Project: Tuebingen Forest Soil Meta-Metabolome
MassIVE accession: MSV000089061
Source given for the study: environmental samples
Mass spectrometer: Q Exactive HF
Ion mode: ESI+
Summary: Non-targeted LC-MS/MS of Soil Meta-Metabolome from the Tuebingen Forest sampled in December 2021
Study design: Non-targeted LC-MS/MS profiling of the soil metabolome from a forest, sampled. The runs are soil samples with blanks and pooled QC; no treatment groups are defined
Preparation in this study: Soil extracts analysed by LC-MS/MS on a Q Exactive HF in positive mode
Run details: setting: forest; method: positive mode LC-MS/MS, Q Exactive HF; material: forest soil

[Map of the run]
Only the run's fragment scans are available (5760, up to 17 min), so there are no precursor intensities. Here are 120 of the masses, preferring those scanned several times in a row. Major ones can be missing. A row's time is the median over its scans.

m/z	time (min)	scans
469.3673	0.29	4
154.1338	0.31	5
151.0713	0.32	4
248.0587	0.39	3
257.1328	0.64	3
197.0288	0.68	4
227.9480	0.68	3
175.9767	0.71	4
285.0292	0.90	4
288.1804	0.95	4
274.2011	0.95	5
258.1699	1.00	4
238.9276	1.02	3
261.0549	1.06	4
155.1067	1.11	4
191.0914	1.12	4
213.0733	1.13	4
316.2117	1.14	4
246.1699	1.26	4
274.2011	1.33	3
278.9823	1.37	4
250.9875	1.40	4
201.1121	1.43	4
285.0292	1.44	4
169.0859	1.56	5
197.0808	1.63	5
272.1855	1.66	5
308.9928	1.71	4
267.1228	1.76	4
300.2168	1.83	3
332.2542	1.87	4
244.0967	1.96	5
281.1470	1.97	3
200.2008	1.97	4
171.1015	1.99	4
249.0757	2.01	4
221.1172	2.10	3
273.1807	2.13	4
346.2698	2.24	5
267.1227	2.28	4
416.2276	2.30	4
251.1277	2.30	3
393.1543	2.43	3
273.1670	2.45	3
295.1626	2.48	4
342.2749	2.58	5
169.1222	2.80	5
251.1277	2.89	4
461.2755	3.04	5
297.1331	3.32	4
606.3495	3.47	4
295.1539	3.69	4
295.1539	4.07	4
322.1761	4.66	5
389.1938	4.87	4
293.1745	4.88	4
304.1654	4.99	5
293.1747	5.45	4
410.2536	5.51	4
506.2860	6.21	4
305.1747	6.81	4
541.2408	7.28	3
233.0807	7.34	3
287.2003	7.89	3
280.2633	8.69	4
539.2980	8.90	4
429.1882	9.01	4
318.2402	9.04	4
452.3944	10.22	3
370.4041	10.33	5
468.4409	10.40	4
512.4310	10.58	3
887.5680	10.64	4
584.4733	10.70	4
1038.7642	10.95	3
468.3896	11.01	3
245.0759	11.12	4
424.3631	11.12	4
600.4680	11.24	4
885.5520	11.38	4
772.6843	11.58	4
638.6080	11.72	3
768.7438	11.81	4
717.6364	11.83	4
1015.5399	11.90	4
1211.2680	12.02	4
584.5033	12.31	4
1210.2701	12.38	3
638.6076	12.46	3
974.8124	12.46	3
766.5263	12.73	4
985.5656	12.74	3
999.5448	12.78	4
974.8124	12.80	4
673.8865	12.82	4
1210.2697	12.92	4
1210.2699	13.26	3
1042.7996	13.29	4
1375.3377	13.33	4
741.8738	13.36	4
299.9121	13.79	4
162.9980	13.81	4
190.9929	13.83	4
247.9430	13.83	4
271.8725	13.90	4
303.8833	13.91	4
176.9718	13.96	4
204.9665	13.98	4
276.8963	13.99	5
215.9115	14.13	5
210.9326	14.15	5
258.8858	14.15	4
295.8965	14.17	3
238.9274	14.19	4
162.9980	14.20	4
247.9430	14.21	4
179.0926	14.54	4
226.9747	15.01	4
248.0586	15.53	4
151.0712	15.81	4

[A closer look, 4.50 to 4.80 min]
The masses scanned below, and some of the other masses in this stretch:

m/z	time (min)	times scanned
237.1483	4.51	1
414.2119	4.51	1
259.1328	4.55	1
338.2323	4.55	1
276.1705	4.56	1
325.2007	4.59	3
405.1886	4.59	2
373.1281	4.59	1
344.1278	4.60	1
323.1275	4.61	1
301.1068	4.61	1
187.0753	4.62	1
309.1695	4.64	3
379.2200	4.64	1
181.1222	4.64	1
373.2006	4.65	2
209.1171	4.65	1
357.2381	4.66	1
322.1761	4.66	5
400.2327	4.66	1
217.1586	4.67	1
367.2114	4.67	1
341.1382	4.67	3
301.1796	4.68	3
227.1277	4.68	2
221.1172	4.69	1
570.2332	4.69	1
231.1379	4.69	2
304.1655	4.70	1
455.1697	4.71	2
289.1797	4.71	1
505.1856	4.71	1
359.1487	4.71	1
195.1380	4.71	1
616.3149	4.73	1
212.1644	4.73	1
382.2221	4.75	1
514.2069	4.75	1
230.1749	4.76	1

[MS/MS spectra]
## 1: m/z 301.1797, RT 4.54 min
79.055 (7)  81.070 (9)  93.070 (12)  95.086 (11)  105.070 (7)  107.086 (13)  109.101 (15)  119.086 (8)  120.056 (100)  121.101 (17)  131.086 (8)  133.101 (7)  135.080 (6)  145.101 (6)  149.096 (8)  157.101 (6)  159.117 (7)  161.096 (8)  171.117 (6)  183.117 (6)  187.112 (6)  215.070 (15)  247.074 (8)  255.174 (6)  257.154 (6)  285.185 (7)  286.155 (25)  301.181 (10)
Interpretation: The ion is C19H25O3+.

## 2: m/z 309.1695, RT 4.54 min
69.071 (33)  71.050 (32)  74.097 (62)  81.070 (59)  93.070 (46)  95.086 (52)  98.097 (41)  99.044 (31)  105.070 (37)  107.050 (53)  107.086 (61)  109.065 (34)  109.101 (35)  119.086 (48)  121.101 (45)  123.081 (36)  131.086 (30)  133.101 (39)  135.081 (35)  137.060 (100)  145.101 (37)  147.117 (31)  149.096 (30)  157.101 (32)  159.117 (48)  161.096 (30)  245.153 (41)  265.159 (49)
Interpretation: Likely formula C17H24O5 ([M+H]+, ion C17H25O5+).
Annotated peaks: 245.153: C16H21O2+ (CH2O2 + H2O lost); 161.096: C11H13O+; 157.101: C12H13+; 147.117: C11H15+; 137.060: C8H9O2+; 119.086: C9H11+; 109.101: C8H13+; 109.065: C7H9O+; 107.086: C8H11+; 107.050: C7H7O+; 105.070: C8H9+; 99.044: C5H7O2+; 95.086: C7H11+; 93.070: C7H9+; 81.070: C6H9+; 71.050: C4H7O+; 69.071: C5H9+

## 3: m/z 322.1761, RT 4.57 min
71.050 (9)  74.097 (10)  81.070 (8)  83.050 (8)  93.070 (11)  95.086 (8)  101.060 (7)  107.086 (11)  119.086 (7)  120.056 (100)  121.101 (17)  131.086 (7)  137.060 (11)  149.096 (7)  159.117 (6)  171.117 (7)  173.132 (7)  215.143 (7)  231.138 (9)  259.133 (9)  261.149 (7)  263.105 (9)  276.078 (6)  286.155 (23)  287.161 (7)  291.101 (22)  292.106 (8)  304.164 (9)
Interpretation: Tentative composition C16H24N3O4+.
Annotated peaks: 286.155: C16H20N3O2+ (2 H2O lost); 231.138: C15H19O2+ (CH5N3O2 lost); 215.143: C15H19O+; 173.132: C13H17+; 171.117: C13H15+; 137.060: C8H9O2+; 120.056: C6H6N3+; 119.086: C9H11+; 107.086: C8H11+; 101.060: C5H9O2+; 95.086: C7H11+; 93.070: C7H9+; 83.050: C5H7O+; 81.070: C6H9+; 74.097: C4H12N+; 71.050: C4H7O+

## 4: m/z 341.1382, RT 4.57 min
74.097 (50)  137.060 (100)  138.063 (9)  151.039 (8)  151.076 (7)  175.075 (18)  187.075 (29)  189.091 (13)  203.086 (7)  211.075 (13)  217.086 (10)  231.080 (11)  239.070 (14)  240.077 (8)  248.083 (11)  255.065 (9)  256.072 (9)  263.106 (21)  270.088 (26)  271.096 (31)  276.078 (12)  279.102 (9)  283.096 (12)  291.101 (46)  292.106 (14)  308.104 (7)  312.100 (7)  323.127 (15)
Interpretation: The ion is C20H21O5+.
Annotated peaks: 323.127: C20H19O4+ (H2O lost); 291.101: C19H15O3+; 283.096: C17H15O4+ (C3H6O lost); 279.102: C18H15O3+ (C2H6O2 lost); 276.078: C18H12O3+•; 270.088: C16H14O4+•; 255.065: C15H11O4+ (C5H10O lost); 239.070: C15H11O3+; 231.080: C17H11O+; 217.086: C13H13O3+; 211.075: C14H11O2+; 203.086: C16H11+; 189.091: C12H13O2+; 187.075: C12H11O2+; 175.075: C11H11O2+; 151.076: C9H11O2+; 151.039: C8H7O3+; 137.060: C8H9O2+

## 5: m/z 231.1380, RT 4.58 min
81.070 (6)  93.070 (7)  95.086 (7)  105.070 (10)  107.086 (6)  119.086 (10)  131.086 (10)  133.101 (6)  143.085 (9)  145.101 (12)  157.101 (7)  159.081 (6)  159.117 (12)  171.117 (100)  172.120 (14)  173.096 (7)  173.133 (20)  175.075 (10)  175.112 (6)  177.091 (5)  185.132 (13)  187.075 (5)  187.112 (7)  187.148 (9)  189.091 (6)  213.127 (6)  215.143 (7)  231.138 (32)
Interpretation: The ion is C15H19O2+.
Annotated peaks: 231.138: C15H19O2+ (precursor); 213.127: C15H17O+ (H2O lost); 189.091: C12H13O2+ (C3H6 lost); 187.148: C14H19+ (CO2 lost); 187.112: C13H15O+ (C2H4O lost); 187.075: C12H11O2+ (C3H8 lost); 185.132: C14H17+ (CH2O2 lost); 177.091: C11H13O2+ (C4H6 lost); 175.112: C12H15O+ (C3H4O lost); 175.075: C11H11O2+ (C4H8 lost); 173.133: C13H17+ (C2H2O2 lost); 173.096: C12H13O+ (C3H6O lost); 171.117: C13H15+ (C2H4O2 lost); 159.081: C11H11O+ (C4H8O lost); 157.101: C12H13+ (C3H6O2 lost); 143.085: C11H11+ (C4H8O2 lost); 119.086: C9H11+; 107.086: C8H11+; 105.070: C8H9+; 95.086: C7H11+; 93.070: C7H9+; 81.070: C6H9+

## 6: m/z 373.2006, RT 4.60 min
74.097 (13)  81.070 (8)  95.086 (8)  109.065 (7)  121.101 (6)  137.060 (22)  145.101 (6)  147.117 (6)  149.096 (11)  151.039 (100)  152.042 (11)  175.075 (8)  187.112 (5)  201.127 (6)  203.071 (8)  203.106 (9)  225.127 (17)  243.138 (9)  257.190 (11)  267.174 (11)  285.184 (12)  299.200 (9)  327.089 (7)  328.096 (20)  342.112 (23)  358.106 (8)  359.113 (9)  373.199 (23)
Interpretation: The ion is C22H29O5+.
Annotated peaks: 373.199: C22H29O5+ (precursor); 243.138: C16H19O2+; 225.127: C16H17O+; 203.071: C12H11O3+; 201.127: C14H17O+; 187.112: C13H15O+; 175.075: C11H11O2+; 151.039: C8H7O3+; 147.117: C11H15+; 137.060: C8H9O2+; 109.065: C7H9O+; 95.086: C7H11+; 81.070: C6H9+

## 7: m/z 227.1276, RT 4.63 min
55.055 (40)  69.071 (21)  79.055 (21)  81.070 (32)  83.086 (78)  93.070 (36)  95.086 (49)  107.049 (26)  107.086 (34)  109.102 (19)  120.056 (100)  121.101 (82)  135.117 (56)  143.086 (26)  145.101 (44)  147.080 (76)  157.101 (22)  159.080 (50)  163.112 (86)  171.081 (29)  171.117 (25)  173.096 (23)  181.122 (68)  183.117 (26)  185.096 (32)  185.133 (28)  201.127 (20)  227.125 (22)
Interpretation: Likely formula C12H18O4 ([M+H]+, ion C12H19O4+).
Annotated peaks: 181.122: C11H17O2+ (CH2O2 lost); 173.096: C12H13O+ (3 H2O lost); 163.112: C11H15O+ (CH2O2 + H2O lost); 159.080: C11H11O+; 143.086: C11H11+; 135.117: C10H15+ (C2H4O4 lost); 109.102: C8H13+; 107.086: C8H11+; 107.049: C7H7O+; 95.086: C7H11+; 93.070: C7H9+; 83.086: C6H11+; 81.070: C6H9+; 79.055: C6H7+; 69.071: C5H9+; 55.055: C4H7+

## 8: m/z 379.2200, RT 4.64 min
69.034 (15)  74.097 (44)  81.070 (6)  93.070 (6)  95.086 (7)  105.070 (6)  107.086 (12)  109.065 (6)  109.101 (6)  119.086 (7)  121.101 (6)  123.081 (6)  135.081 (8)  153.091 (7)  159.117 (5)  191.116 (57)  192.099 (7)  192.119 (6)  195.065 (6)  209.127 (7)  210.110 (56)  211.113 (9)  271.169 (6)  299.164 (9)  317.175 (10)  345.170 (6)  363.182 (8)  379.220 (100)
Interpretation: By mass alone: 119.086 C9H11+, 109.101 C8H13+, 109.065 C7H9O+, 107.086 C8H11+, 105.070 C8H9+, 95.086 C7H11+, 93.070 C7H9+, 81.070 C6H9+, 74.097 C4H12N+, 69.034 C4H5O+. No confident formula. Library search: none.

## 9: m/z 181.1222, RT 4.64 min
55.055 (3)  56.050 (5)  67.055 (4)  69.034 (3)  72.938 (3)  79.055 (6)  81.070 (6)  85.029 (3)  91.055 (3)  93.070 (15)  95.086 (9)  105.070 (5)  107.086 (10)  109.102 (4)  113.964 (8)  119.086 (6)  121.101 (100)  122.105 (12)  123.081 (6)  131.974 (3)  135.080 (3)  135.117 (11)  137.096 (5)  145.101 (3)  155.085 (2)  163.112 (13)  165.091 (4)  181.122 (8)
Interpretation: The ion is C11H17O2+.
Annotated peaks: 181.122: C11H17O2+ (precursor); 163.112: C11H15O+ (H2O lost); 137.096: C9H13O+ (C2H4O lost); 135.117: C10H15+ (CH2O2 lost); 119.086: C9H11+ (C2H6O2 lost); 107.086: C8H11+ (C3H6O2 lost); 105.070: C8H9+ (C3H8O2 lost); 95.086: C7H11+ (C4H6O2 lost); 93.070: C7H9+ (C4H8O2 lost); 81.070: C6H9+; 79.055: C6H7+; 67.055: C5H7+

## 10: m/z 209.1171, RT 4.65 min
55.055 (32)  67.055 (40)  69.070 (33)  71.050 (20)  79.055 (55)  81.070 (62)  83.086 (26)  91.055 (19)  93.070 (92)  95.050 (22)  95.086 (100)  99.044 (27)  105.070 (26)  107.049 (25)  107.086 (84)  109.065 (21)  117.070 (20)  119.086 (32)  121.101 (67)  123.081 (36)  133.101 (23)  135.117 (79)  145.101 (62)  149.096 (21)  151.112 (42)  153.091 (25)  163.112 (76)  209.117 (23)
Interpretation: The ion is C12H17O3+.
Annotated peaks: 209.117: C12H17O3+ (precursor); 163.112: C11H15O+ (CH2O2 lost); 153.091: C9H13O2+ (C3H4O lost); 151.112: C10H15O+ (C2H2O2 lost); 135.117: C10H15+ (C2H2O3 lost); 119.086: C9H11+ (C3H6O3 lost); 117.070: C9H9+ (C3H8O3 lost); 109.065: C7H9O+; 107.086: C8H11+; 107.049: C7H7O+; 105.070: C8H9+; 99.044: C5H7O2+; 95.086: C7H11+; 95.050: C6H7O+; 93.070: C7H9+; 91.055: C7H7+; 83.086: C6H11+; 81.070: C6H9+; 79.055: C6H7+; 71.050: C4H7O+; 69.070: C5H9+; 67.055: C5H7+; 55.055: C4H7+

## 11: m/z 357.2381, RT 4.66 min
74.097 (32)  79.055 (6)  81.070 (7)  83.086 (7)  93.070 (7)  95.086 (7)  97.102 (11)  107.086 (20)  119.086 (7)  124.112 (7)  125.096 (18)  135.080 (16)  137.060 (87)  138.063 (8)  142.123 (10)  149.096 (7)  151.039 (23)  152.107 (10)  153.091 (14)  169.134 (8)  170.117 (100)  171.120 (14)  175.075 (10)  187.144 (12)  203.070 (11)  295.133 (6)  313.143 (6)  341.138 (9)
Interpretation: Candidate ion formulas, none certain: C18H33N2O5+, score 0.63. The first would be C18H32N2O5 as [M+H]+. Under C18H33N2O5+: assigned product ions: 187.144 C9H19N2O2+, 175.075 C11H11O2+, 170.117 C9H16NO2+, 169.134 C9H17N2O+, 153.091 C9H13O2+, 152.107 C9H14NO+, 151.039 C8H7O3+, 142.123 C8H16NO+, 137.060 C8H9O2+, 125.096 C8H13O+, 124.112 C8H14N+, 119.086 C9H11+, 107.086 C8H11+, 97.102 C7H13+, 95.086 C7H11+, 93.070 C7H9+, 83.086 C6H11+, 81.070 C6H9+, 79.055 C6H7+, 74.097 C4H12N+. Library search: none.

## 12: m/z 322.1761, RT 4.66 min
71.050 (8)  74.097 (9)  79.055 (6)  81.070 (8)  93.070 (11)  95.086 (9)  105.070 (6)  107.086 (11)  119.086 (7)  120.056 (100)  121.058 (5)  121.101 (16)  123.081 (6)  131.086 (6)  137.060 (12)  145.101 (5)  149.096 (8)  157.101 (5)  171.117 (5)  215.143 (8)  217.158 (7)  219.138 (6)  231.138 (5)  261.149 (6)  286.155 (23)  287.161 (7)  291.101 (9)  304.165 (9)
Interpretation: Tentative composition C16H24N3O4+.
Annotated peaks: 286.155: C16H20N3O2+ (2 H2O lost); 231.138: C15H19O2+ (CH5N3O2 lost); 219.138: C14H19O2+; 217.158: C15H21O+; 215.143: C15H19O+; 171.117: C13H15+; 157.101: C12H13+; 137.060: C8H9O2+; 120.056: C6H6N3+; 119.086: C9H11+; 107.086: C8H11+; 105.070: C8H9+; 95.086: C7H11+; 93.070: C7H9+; 81.070: C6H9+; 79.055: C6H7+; 74.097: C4H12N+; 71.050: C4H7O+

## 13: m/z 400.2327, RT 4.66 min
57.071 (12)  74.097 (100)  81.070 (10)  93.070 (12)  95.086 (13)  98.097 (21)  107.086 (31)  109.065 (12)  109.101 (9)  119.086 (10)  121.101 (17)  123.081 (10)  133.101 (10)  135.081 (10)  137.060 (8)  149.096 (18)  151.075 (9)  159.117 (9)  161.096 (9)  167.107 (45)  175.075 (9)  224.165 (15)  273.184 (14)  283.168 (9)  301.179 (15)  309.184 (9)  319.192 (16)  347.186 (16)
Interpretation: The ion is C20H34NO7+.
Annotated peaks: 347.186: C20H27O5+ (2 H2O + NH3 lost); 319.192: C19H27O4+; 224.165: C13H22NO2+; 175.075: C11H11O2+; 167.107: C10H15O2+; 161.096: C11H13O+; 151.075: C9H11O2+; 137.060: C8H9O2+; 119.086: C9H11+; 109.101: C8H13+; 109.065: C7H9O+; 107.086: C8H11+; 95.086: C7H11+; 93.070: C7H9+; 81.070: C6H9+; 57.071: C4H9+

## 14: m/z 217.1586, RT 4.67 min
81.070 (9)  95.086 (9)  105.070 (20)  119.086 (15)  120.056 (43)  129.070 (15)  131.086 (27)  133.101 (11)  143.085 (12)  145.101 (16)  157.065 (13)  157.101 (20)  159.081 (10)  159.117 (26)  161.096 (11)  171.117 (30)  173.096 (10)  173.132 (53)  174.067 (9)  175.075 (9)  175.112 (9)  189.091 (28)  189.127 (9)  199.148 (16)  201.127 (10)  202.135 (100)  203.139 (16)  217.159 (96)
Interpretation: The ion is C15H21O+.
Annotated peaks: 217.159: C15H21O+ (precursor); 202.135: C14H18O+•; 201.127: C14H17O+ (CH4 lost); 199.148: C15H19+ (H2O lost); 189.127: C13H17O+ (C2H4 lost); 175.112: C12H15O+ (C3H6 lost); 173.132: C13H17+ (C2H4O lost); 173.096: C12H13O+ (C3H8 lost); 171.117: C13H15+ (C2H6O lost); 161.096: C11H13O+ (C4H8 lost); 159.081: C11H11O+ (C4H10 lost); 157.101: C12H13+ (C3H8O lost); 143.085: C11H11+ (C4H10O lost); 129.070: C10H9+ (C5H12O lost); 119.086: C9H11+ (C6H10O lost); 105.070: C8H9+; 95.086: C7H11+; 81.070: C6H9+

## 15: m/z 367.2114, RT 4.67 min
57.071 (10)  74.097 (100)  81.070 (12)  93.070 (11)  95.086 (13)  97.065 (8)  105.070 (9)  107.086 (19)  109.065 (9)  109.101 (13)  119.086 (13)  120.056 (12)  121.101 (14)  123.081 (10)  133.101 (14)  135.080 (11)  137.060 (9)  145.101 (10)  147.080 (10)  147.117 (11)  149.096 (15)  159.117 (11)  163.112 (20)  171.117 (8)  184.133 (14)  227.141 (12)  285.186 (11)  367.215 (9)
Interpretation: Tentative composition C20H31O6+.
Annotated peaks: 367.215: C20H31O6+ (precursor); 285.186: C19H25O2+; 171.117: C13H15+; 163.112: C11H15O+; 147.117: C11H15+; 137.060: C8H9O2+; 119.086: C9H11+; 109.101: C8H13+; 109.065: C7H9O+; 107.086: C8H11+; 105.070: C8H9+; 97.065: C6H9O+; 95.086: C7H11+; 93.070: C7H9+; 81.070: C6H9+; 57.071: C4H9+

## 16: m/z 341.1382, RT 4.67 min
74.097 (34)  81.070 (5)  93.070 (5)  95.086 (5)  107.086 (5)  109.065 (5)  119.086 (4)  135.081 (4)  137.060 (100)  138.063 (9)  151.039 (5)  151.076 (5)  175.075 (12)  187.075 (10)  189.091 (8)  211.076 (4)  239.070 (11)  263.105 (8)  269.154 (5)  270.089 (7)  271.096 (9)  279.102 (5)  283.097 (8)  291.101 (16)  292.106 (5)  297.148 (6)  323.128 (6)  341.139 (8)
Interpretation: The ion is C20H21O5+.
Annotated peaks: 341.139: C20H21O5+ (precursor); 323.128: C20H19O4+ (H2O lost); 297.148: C19H21O3+ (CO2 lost); 283.097: C17H15O4+ (C3H6O lost); 279.102: C18H15O3+ (C2H6O2 lost); 269.154: C18H21O2+ (C2O3 lost); 239.070: C15H11O3+; 211.076: C14H11O2+; 189.091: C12H13O2+; 187.075: C12H11O2+; 175.075: C11H11O2+; 151.076: C9H11O2+; 151.039: C8H7O3+; 137.060: C8H9O2+; 119.086: C9H11+; 109.065: C7H9O+; 107.086: C8H11+; 95.086: C7H11+; 93.070: C7H9+; 81.070: C6H9+
Possible structures (probability): pinoresinol, COc1cc(C2OCC3C(c4ccc(O)c(OC)c4)OCC23)ccc1O as [M+H-H2O]+ 23%; COc1cc(C2OCC3C(c4ccc5c(c4)CO5)OCC23)ccc1O as [M+H]+ 3%; not listed 74%

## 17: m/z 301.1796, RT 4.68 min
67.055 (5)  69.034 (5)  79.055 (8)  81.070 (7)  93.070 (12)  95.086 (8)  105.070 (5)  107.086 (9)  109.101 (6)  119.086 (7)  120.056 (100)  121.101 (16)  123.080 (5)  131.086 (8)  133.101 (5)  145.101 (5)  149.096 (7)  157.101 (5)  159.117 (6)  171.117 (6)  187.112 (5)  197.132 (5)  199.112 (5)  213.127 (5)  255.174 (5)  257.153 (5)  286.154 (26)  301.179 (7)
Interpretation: The ion is C19H25O3+.

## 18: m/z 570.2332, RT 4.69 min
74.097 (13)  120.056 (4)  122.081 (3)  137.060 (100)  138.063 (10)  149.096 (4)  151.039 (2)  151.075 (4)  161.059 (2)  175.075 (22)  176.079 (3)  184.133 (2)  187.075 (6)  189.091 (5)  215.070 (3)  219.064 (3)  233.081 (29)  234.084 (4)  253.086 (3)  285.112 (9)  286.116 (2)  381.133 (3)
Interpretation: Likely formula C30H32O10 ([M+NH4]+, ion C30H36NO10+).
Annotated peaks: 285.112: C17H17O4+; 233.081: C13H13O4+; 189.091: C12H13O2+; 187.075: C12H11O2+; 175.075: C11H11O2+; 137.060: C8H9O2+

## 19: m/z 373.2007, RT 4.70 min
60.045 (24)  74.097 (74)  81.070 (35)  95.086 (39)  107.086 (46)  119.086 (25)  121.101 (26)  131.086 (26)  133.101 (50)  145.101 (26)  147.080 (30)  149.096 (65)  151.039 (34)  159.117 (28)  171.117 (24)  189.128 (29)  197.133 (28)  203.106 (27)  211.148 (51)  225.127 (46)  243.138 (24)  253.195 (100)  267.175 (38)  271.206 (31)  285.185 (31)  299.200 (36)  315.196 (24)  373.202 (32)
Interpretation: The ion is C22H29O5+.
Annotated peaks: 373.202: C22H29O5+ (precursor); 315.196: C20H27O3+ (C2H2O2 lost); 285.185: C19H25O2+ (C3H4O3 lost); 271.206: C19H27O+; 267.175: C19H23O+; 253.195: C19H25+; 243.138: C16H19O2+; 225.127: C16H17O+; 211.148: C16H19+; 203.106: C13H15O2+; 197.133: C15H17+; 189.128: C13H17O+; 171.117: C13H15+; 151.039: C8H7O3+; 119.086: C9H11+; 107.086: C8H11+; 95.086: C7H11+; 81.070: C6H9+

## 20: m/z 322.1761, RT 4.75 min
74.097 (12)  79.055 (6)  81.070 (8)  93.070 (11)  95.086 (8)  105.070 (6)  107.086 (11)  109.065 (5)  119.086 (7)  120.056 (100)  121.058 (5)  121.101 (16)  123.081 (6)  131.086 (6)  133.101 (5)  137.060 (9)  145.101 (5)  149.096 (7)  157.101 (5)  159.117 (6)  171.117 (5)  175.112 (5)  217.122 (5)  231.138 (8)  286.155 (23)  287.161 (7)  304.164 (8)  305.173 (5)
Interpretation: Tentative composition C16H24N3O4+.
Annotated peaks: 231.138: C15H19O2+ (CH5N3O2 lost); 217.122: C14H17O2+; 175.112: C12H15O+; 171.117: C13H15+; 157.101: C12H13+; 137.060: C8H9O2+; 120.056: C6H6N3+; 119.086: C9H11+; 109.065: C7H9O+; 107.086: C8H11+; 105.070: C8H9+; 95.086: C7H11+; 93.070: C7H9+; 81.070: C6H9+; 79.055: C6H7+; 74.097: C4H12N+

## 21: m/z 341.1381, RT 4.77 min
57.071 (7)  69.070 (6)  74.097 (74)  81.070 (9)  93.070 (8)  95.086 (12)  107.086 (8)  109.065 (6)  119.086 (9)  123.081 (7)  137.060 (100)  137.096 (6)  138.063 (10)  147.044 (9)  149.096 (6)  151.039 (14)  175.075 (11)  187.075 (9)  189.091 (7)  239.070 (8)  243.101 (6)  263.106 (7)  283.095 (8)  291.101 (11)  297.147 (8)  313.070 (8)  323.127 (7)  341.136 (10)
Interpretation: The ion is C20H21O5+.
Annotated peaks: 341.136: C20H21O5+ (precursor); 239.070: C15H11O3+; 189.091: C12H13O2+; 187.075: C12H11O2+; 175.075: C11H11O2+; 151.039: C8H7O3+; 147.044: C9H7O2+; 137.096: C9H13O+; 137.060: C8H9O2+; 119.086: C9H11+; 109.065: C7H9O+; 107.086: C8H11+; 95.086: C7H11+; 93.070: C7H9+; 81.070: C6H9+; 69.070: C5H9+; 57.071: C4H9+
Possible structures (probability): pinoresinol, COc1cc(C2OCC3C(c4ccc(O)c(OC)c4)OCC23)ccc1O as [M+H-H2O]+ 23%; COc1cc(C2OCC3C(c4ccc5c(c4)CO5)OCC23)ccc1O as [M+H]+ 3%; not listed 74%

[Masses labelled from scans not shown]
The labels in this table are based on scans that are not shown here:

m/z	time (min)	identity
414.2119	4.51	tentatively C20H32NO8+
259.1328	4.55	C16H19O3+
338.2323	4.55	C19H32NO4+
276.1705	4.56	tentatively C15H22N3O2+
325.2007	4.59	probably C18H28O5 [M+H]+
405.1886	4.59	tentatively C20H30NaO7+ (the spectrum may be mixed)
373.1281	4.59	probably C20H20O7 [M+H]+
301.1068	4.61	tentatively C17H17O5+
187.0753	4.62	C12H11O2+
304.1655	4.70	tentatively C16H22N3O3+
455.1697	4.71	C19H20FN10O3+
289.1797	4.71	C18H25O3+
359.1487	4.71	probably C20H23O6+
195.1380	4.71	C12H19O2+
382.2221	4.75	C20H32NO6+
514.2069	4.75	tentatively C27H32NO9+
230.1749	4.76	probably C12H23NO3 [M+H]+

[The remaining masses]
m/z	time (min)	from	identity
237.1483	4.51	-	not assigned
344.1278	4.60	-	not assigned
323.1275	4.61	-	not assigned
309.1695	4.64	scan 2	probably C17H24O5 [M+H]+
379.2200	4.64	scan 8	not assigned
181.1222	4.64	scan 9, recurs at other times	C11H17O2+ (perhaps background, or a peak's tail)
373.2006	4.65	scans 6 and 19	C22H29O5+
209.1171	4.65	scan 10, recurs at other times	C12H17O3+ (perhaps background, or a peak's tail)
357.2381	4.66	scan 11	not assigned
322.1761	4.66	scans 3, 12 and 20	tentatively C16H24N3O4+
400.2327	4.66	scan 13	C20H34NO7+
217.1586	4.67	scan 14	C15H21O+
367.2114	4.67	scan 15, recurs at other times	tentatively C20H31O6+ (perhaps background, or a peak's tail)
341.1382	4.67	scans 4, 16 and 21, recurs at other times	C20H21O5+ (perhaps background, or a peak's tail)
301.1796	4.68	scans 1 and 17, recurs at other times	probably C19H25O3+ (perhaps background, or a peak's tail)
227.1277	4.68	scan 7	probably C12H18O4 [M+H]+
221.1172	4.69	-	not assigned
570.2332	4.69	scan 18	probably C30H32O10 [M+NH4]+
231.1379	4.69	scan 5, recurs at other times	C15H19O2+ (perhaps background, or a peak's tail)
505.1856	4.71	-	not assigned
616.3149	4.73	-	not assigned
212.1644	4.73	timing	probably [M+H-H2O]+ of the molecule that gives 230.1749 (C12H23NO3)

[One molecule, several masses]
- At 4.76 min, 2 masses probably come from one molecule, C12H23NO3: 230.1749 [M+H]+ and 212.1644 [M+H-H2O]+.